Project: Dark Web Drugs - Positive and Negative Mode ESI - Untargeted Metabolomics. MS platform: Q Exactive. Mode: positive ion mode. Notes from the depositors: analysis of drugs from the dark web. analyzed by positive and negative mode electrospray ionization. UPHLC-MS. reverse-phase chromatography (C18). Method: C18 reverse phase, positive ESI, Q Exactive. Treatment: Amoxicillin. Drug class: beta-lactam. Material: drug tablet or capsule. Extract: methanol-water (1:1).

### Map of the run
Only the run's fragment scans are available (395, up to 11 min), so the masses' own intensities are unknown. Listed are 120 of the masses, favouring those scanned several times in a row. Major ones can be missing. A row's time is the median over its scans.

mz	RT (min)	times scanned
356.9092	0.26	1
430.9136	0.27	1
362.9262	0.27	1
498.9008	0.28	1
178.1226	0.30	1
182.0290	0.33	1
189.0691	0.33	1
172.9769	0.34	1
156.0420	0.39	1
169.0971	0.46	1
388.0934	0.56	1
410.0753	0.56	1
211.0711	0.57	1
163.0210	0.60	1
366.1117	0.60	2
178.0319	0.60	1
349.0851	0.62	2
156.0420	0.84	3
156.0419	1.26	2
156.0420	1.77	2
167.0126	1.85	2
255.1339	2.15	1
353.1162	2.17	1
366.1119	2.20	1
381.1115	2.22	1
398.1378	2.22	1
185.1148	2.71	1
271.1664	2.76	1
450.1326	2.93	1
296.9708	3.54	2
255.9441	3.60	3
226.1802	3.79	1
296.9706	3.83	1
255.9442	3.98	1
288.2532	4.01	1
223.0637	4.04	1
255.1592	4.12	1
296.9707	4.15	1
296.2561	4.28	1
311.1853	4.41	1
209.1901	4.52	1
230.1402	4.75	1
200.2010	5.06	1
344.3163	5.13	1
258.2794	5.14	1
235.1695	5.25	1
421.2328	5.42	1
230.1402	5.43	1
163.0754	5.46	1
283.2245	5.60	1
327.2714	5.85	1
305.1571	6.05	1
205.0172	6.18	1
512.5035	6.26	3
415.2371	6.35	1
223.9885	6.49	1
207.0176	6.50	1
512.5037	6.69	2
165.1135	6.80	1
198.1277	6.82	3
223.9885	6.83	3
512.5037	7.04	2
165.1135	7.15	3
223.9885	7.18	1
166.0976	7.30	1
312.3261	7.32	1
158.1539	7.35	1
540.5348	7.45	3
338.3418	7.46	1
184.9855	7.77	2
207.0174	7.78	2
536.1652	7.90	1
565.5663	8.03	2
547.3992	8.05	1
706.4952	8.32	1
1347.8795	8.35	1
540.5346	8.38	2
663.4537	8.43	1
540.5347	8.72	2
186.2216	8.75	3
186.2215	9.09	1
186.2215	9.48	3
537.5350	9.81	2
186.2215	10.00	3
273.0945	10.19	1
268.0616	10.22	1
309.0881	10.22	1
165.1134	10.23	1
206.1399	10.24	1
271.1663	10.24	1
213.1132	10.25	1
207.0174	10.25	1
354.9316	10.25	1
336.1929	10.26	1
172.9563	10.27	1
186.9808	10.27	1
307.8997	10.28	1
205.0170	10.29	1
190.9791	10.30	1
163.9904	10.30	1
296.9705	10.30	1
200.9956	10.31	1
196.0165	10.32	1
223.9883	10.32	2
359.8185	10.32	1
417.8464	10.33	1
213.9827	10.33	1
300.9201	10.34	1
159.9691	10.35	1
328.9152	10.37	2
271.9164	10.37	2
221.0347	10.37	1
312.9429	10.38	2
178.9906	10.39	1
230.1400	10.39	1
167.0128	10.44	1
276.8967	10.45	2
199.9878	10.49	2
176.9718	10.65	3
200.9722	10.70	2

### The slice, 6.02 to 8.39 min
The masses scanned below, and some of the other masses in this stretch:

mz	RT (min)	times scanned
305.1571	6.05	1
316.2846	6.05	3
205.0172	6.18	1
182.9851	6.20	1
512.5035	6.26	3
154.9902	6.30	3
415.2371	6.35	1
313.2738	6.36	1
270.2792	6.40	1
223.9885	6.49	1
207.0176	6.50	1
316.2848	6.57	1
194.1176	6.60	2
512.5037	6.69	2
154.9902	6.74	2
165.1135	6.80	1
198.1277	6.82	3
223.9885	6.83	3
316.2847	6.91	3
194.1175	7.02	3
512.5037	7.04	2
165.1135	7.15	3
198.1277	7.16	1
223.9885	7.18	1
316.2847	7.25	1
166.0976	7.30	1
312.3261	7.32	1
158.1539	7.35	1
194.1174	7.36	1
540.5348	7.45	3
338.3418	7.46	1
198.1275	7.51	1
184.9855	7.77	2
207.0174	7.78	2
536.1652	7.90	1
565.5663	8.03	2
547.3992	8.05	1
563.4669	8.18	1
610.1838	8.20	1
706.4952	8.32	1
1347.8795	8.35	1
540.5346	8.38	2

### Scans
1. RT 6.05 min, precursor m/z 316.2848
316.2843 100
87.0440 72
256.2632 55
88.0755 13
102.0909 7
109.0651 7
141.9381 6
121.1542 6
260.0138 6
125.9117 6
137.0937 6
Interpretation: C18H38NO3+; most likely C18H37NO3 as [M+H]+. No structure assigned. Estimated probability 0.79.
Structure candidates for C18H37NO3 [M+H]+, most likely first:
- 2-[dodecyl(2-hydroxyethyl)amino]ethyl acetate, CCCCCCCCCCCCN(CCO)CCOC(C)=O, p=50%
- other, p=50%
Peak formulas, by exact mass:
- 87.0440 = C4H7O2+
- 88.0755 = C4H10NO+
- 102.0909 = C5H12NO+
- 109.0651 = C7H9O+
- 256.2632 = C16H34NO+ (loss of C2H4O2)
- 316.2843 = C18H38NO3+ precursor

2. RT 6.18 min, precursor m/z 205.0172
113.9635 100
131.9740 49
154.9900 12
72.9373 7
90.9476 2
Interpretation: Likely inorganic or metal-containing ion. Estimated probability 0.80.

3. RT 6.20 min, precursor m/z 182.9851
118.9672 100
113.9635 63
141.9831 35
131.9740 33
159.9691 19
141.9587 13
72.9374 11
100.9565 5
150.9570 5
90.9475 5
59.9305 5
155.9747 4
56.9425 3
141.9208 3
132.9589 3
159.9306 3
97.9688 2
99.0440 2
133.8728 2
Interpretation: Likely inorganic or metal-containing ion. Estimated probability 0.80.

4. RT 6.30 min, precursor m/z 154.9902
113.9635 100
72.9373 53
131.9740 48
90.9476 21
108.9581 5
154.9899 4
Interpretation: Likely inorganic or metal-containing ion. Estimated probability 0.80.

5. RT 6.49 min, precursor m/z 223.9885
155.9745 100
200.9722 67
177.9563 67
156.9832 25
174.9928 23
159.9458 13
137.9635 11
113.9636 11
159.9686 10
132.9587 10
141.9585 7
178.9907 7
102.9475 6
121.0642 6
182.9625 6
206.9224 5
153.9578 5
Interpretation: Likely inorganic or metal-containing ion. Estimated probability 0.80.

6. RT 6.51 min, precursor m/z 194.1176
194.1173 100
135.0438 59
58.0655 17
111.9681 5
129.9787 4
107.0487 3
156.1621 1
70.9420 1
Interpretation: [M]+ of C11H16NO2; best candidate, uncertain: (4-carboxyphenyl)methyl-trimethylazanium, C[N+](C)(C)Cc1ccc(C(=O)O)cc1. Estimated probability 0.58.
Structure candidates for C11H16NO2 [M]+, most likely first:
- (4-carboxyphenyl)methyl-trimethylazanium, C[N+](C)(C)Cc1ccc(C(=O)O)cc1, p=58%
- (3-carboxyphenyl)methyl-trimethylazanium, C[N+](C)(C)Cc1cccc(C(=O)O)c1, p=6%
- other, p=36%
Peak formulas, by exact mass:
- 58.0655 = C3H8N+
- 107.0487 = C7H7O+ (loss of C4H9NO)
- 135.0438 = C8H7O2+ (loss of C3H9N)
- 194.1173 = C11H16NO2+ precursor

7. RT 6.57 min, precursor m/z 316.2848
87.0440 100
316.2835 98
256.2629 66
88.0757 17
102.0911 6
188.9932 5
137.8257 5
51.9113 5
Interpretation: C18H38NO3+; most likely C18H37NO3 as [M+H]+. No structure assigned. Estimated probability 0.81.
Structure candidates for C18H37NO3 [M+H]+, most likely first:
- 2-[dodecyl(2-hydroxyethyl)amino]ethyl acetate, CCCCCCCCCCCCN(CCO)CCOC(C)=O, p=51%
- other, p=49%
Peak formulas, by exact mass:
- 87.0440 = C4H7O2+
- 88.0757 = C4H10NO+
- 102.0911 = C5H12NO+
- 256.2629 = C16H34NO+ (loss of C2H4O2)
- 316.2835 = C18H38NO3+ precursor

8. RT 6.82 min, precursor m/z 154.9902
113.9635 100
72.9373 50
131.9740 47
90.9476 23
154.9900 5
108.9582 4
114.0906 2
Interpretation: Likely inorganic or metal-containing ion. Estimated probability 0.80.

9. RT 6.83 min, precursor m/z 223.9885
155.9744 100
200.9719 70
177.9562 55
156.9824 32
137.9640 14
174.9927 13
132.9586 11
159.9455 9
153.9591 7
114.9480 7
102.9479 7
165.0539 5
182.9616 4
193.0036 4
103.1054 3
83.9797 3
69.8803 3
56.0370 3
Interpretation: Likely inorganic or metal-containing ion. Estimated probability 0.80.

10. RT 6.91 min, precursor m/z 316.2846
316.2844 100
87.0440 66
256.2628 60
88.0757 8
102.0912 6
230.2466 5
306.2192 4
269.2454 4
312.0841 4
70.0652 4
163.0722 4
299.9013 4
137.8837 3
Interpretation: C18H38NO3+; most likely C18H37NO3 as [M+H]+. No structure assigned. Estimated probability 0.81.
Structure candidates for C18H37NO3 [M+H]+, most likely first:
- 2-[dodecyl(2-hydroxyethyl)amino]ethyl acetate, CCCCCCCCCCCCN(CCO)CCOC(C)=O, p=51%
- other, p=49%
Peak formulas, by exact mass:
- 70.0652 = C4H8N+
- 87.0440 = C4H7O2+
- 88.0757 = C4H10NO+
- 102.0912 = C5H12NO+
- 256.2628 = C16H34NO+ (loss of C2H4O2)
- 316.2844 = C18H38NO3+ precursor

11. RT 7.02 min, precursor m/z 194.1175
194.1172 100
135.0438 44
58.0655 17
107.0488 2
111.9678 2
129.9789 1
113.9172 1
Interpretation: [M]+ of C11H16NO2; best candidate, uncertain: (4-carboxyphenyl)methyl-trimethylazanium, C[N+](C)(C)Cc1ccc(C(=O)O)cc1. Estimated probability 0.58.
Structure candidates for C11H16NO2 [M]+, most likely first:
- (4-carboxyphenyl)methyl-trimethylazanium, C[N+](C)(C)Cc1ccc(C(=O)O)cc1, p=58%
- (3-carboxyphenyl)methyl-trimethylazanium, C[N+](C)(C)Cc1cccc(C(=O)O)c1, p=6%
- other, p=36%
Peak formulas, by exact mass:
- 58.0655 = C3H8N+
- 107.0488 = C7H7O+ (loss of C4H9NO)
- 135.0438 = C8H7O2+ (loss of C3H9N)
- 194.1172 = C11H16NO2+ precursor

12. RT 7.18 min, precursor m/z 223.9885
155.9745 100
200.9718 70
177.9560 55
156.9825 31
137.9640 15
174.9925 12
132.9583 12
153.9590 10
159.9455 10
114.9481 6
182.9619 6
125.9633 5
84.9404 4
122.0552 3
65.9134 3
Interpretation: Likely inorganic or metal-containing ion. Estimated probability 0.80.

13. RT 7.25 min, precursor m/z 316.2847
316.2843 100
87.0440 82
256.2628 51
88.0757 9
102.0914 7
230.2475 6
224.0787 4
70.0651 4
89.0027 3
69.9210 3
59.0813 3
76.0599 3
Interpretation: C18H38NO3+; most likely C18H37NO3 as [M+H]+. No structure assigned. Estimated probability 0.81.
Structure candidates for C18H37NO3 [M+H]+, most likely first:
- 2-[dodecyl(2-hydroxyethyl)amino]ethyl acetate, CCCCCCCCCCCCN(CCO)CCOC(C)=O, p=52%
- other, p=48%
Peak formulas, by exact mass:
- 70.0651 = C4H8N+
- 87.0440 = C4H7O2+
- 88.0757 = C4H10NO+
- 102.0914 = C5H12NO+
- 230.2475 = C14H32NO+ (loss of C4H6O2)
- 256.2628 = C16H34NO+ (loss of C2H4O2)
- 316.2843 = C18H38NO3+ precursor

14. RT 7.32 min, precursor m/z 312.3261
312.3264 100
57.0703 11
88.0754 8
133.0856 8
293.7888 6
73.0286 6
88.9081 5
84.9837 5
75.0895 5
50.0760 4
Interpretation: Composition C20H42NO+; not identified further.

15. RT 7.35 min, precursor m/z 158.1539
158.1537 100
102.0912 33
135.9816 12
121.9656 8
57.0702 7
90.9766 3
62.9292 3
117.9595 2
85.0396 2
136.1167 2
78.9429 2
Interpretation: C9H20NO+; most likely C9H19NO as [M+H]+. No structure assigned. Estimated probability 0.85.
Structure candidates for C9H19NO [M+H]+, most likely first:
- N-(2-methylpropyl)pentanamide, CCCCC(=O)NCC(C)C, p=6%
- N,N-dibutylformamide, CCCCN(C=O)CCCC, p=5%
- other, p=89%
Peak formulas, by exact mass:
- 57.0702 = C4H9+
- 102.0912 = C5H12NO+ (loss of C4H8)
- 158.1537 = C9H20NO+ precursor

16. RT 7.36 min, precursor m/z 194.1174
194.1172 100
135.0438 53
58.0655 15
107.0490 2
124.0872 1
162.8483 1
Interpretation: [M]+ of C11H16NO2; best candidate, uncertain: (4-carboxyphenyl)methyl-trimethylazanium, C[N+](C)(C)Cc1ccc(C(=O)O)cc1. Estimated probability 0.58.
Structure candidates for C11H16NO2 [M]+, most likely first:
- (4-carboxyphenyl)methyl-trimethylazanium, C[N+](C)(C)Cc1ccc(C(=O)O)cc1, p=58%
- (3-carboxyphenyl)methyl-trimethylazanium, C[N+](C)(C)Cc1cccc(C(=O)O)c1, p=6%
- other, p=36%
Peak formulas, by exact mass:
- 58.0655 = C3H8N+
- 135.0438 = C8H7O2+ (loss of C3H9N)
- 194.1172 = C11H16NO2+ precursor

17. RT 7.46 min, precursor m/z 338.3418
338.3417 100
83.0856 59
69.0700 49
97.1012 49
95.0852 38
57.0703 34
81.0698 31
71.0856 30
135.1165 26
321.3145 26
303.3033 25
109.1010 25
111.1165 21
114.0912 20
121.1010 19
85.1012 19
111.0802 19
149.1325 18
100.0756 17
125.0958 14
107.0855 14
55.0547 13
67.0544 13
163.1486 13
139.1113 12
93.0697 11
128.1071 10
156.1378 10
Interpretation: C22H44NO+; most likely C22H43NO as [M+H]+. No structure assigned. Estimated probability 0.94. Class: Fatty Acyls.
Peak formulas, by exact mass:
- 55.0547 = C4H7+
- 57.0703 = C4H9+
- 67.0544 = C5H7+
- 69.0700 = C5H9+
- 71.0856 = C5H11+
- 81.0698 = C6H9+
- 83.0856 = C6H11+
- 85.1012 = C6H13+
- 93.0697 = C7H9+
- 95.0852 = C7H11+
- 97.1012 = C7H13+
- 100.0756 = C5H10NO+
- 107.0855 = C8H11+
- 109.1010 = C8H13+
- 111.0802 = C7H11O+
- 111.1165 = C8H15+
- 114.0912 = C6H12NO+
- 121.1010 = C9H13+
- 125.0958 = C8H13O+
- 128.1071 = C7H14NO+
- 135.1165 = C10H15+
- 139.1113 = C9H15O+
- 149.1325 = C11H17+
- 156.1378 = C9H18NO+
- 163.1486 = C12H19+
- 303.3033 = C22H39+ (loss of H2O + NH3)
- 321.3145 = C22H41O+ (loss of NH3)
- 338.3417 = C22H44NO+ precursor

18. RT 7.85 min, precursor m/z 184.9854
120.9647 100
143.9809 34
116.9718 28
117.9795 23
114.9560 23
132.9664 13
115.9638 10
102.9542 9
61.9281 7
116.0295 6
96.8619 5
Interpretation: Likely inorganic or metal-containing ion. Estimated probability 0.80.

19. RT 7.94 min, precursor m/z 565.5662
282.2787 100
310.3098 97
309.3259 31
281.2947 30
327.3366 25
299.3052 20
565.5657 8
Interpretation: [M+H]+ of C36H72N2O2; probably N-[2-(hexadecanoylamino)ethyl]octadecanamide, CCCCCCCCCCCCCCCCCC(=O)NCCNC(=O)CCCCCCCCCCCCCCC or a near isomer. Estimated probability 0.73. Class: Fatty Acyls.
Peak formulas, by exact mass:
- 281.2947 = C18H37N2+
- 282.2787 = C18H36NO+
- 299.3052 = C18H39N2O+
- 309.3259 = C20H41N2+
- 310.3098 = C20H40NO+
- 327.3366 = C20H43N2O+
- 565.5657 = C36H73N2O2+ precursor

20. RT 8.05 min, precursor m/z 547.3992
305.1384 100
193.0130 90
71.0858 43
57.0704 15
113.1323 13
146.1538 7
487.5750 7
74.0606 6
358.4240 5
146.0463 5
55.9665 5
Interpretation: C33H55O6+; most likely C33H54O6 as [M+H]+. No structure assigned. Estimated probability 0.99. Class: Benzene and substituted derivatives.
Peak formulas, by exact mass:
- 57.0704 = C4H9+
- 71.0858 = C5H11+
- 113.1323 = C8H17+
- 193.0130 = C9H5O5+
- 305.1384 = C17H21O5+

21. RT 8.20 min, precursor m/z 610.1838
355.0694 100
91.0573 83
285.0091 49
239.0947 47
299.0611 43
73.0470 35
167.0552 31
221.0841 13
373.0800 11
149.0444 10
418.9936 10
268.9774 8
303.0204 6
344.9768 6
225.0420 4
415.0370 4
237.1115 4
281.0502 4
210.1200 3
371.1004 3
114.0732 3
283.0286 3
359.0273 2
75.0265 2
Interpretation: Likely siloxane background ion. Estimated probability 0.95.

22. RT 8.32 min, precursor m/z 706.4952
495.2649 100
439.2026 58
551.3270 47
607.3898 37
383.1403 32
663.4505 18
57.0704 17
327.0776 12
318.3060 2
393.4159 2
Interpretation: Formula candidates: C46H64N3O3+, score 0.16. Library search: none.

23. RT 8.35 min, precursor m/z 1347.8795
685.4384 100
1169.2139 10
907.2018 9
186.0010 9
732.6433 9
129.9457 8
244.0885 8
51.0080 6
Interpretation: Best ion formula, uncertain: C84H126NaO8P2+. This ion alone may not settle the call. Some main peaks are unassigned, so the spectrum may be mixed.

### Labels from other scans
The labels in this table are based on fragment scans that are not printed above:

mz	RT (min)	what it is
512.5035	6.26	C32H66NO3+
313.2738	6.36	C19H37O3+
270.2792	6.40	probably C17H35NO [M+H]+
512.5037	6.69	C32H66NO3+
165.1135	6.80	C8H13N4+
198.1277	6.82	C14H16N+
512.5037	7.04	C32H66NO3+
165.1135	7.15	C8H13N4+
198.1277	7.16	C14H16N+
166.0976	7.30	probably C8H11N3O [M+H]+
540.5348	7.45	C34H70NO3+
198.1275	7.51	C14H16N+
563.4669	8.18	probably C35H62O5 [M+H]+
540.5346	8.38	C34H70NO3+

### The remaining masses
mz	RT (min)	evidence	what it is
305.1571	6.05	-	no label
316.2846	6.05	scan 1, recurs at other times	probably C18H37NO3 [M+H]+ (perhaps background, or a peak's tail)
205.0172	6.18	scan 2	probably an inorganic or metal-containing ion
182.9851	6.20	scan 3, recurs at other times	probably an inorganic or metal-containing ion (perhaps background, or a peak's tail)
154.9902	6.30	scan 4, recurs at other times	probably an inorganic or metal-containing ion (perhaps background, or a peak's tail)
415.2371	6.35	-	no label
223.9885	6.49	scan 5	probably an inorganic or metal-containing ion
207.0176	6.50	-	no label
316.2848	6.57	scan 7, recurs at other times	probably C18H37NO3 [M+H]+ (perhaps background, or a peak's tail)
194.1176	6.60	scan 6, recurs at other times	tentatively (4-carboxyphenyl)methyl-trimethylazanium, C11H16NO2 [M]+, usually a lab contaminant (perhaps background, or a peak's tail)
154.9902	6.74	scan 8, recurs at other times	probably an inorganic or metal-containing ion (perhaps background, or a peak's tail)
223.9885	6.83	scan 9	probably an inorganic or metal-containing ion
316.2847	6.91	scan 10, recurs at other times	probably C18H37NO3 [M+H]+ (perhaps background, or a peak's tail)
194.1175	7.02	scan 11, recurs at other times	tentatively (4-carboxyphenyl)methyl-trimethylazanium, C11H16NO2 [M]+, usually a lab contaminant (perhaps background, or a peak's tail)
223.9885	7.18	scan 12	probably an inorganic or metal-containing ion
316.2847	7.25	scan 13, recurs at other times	probably C18H37NO3 [M+H]+ (perhaps background, or a peak's tail)
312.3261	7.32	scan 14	probably C20H42NO+
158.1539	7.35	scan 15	probably C9H19NO [M+H]+
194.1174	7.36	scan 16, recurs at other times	tentatively (4-carboxyphenyl)methyl-trimethylazanium, C11H16NO2 [M]+, usually a lab contaminant (perhaps background, or a peak's tail)
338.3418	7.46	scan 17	probably C22H43NO [M+H]+
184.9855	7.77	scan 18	probably an inorganic or metal-containing ion
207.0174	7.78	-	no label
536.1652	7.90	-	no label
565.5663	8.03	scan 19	likely N-[2-(hexadecanoylamino)ethyl]octadecanamide or an isomer, C36H72N2O2 [M+H]+, usually a lab contaminant
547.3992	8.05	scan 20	probably C33H54O6 [M+H]+
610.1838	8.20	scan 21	probably a siloxane background ion
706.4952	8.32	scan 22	no label
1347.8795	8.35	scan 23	tentatively C84H126NaO8P2+ (the spectrum may be mixed)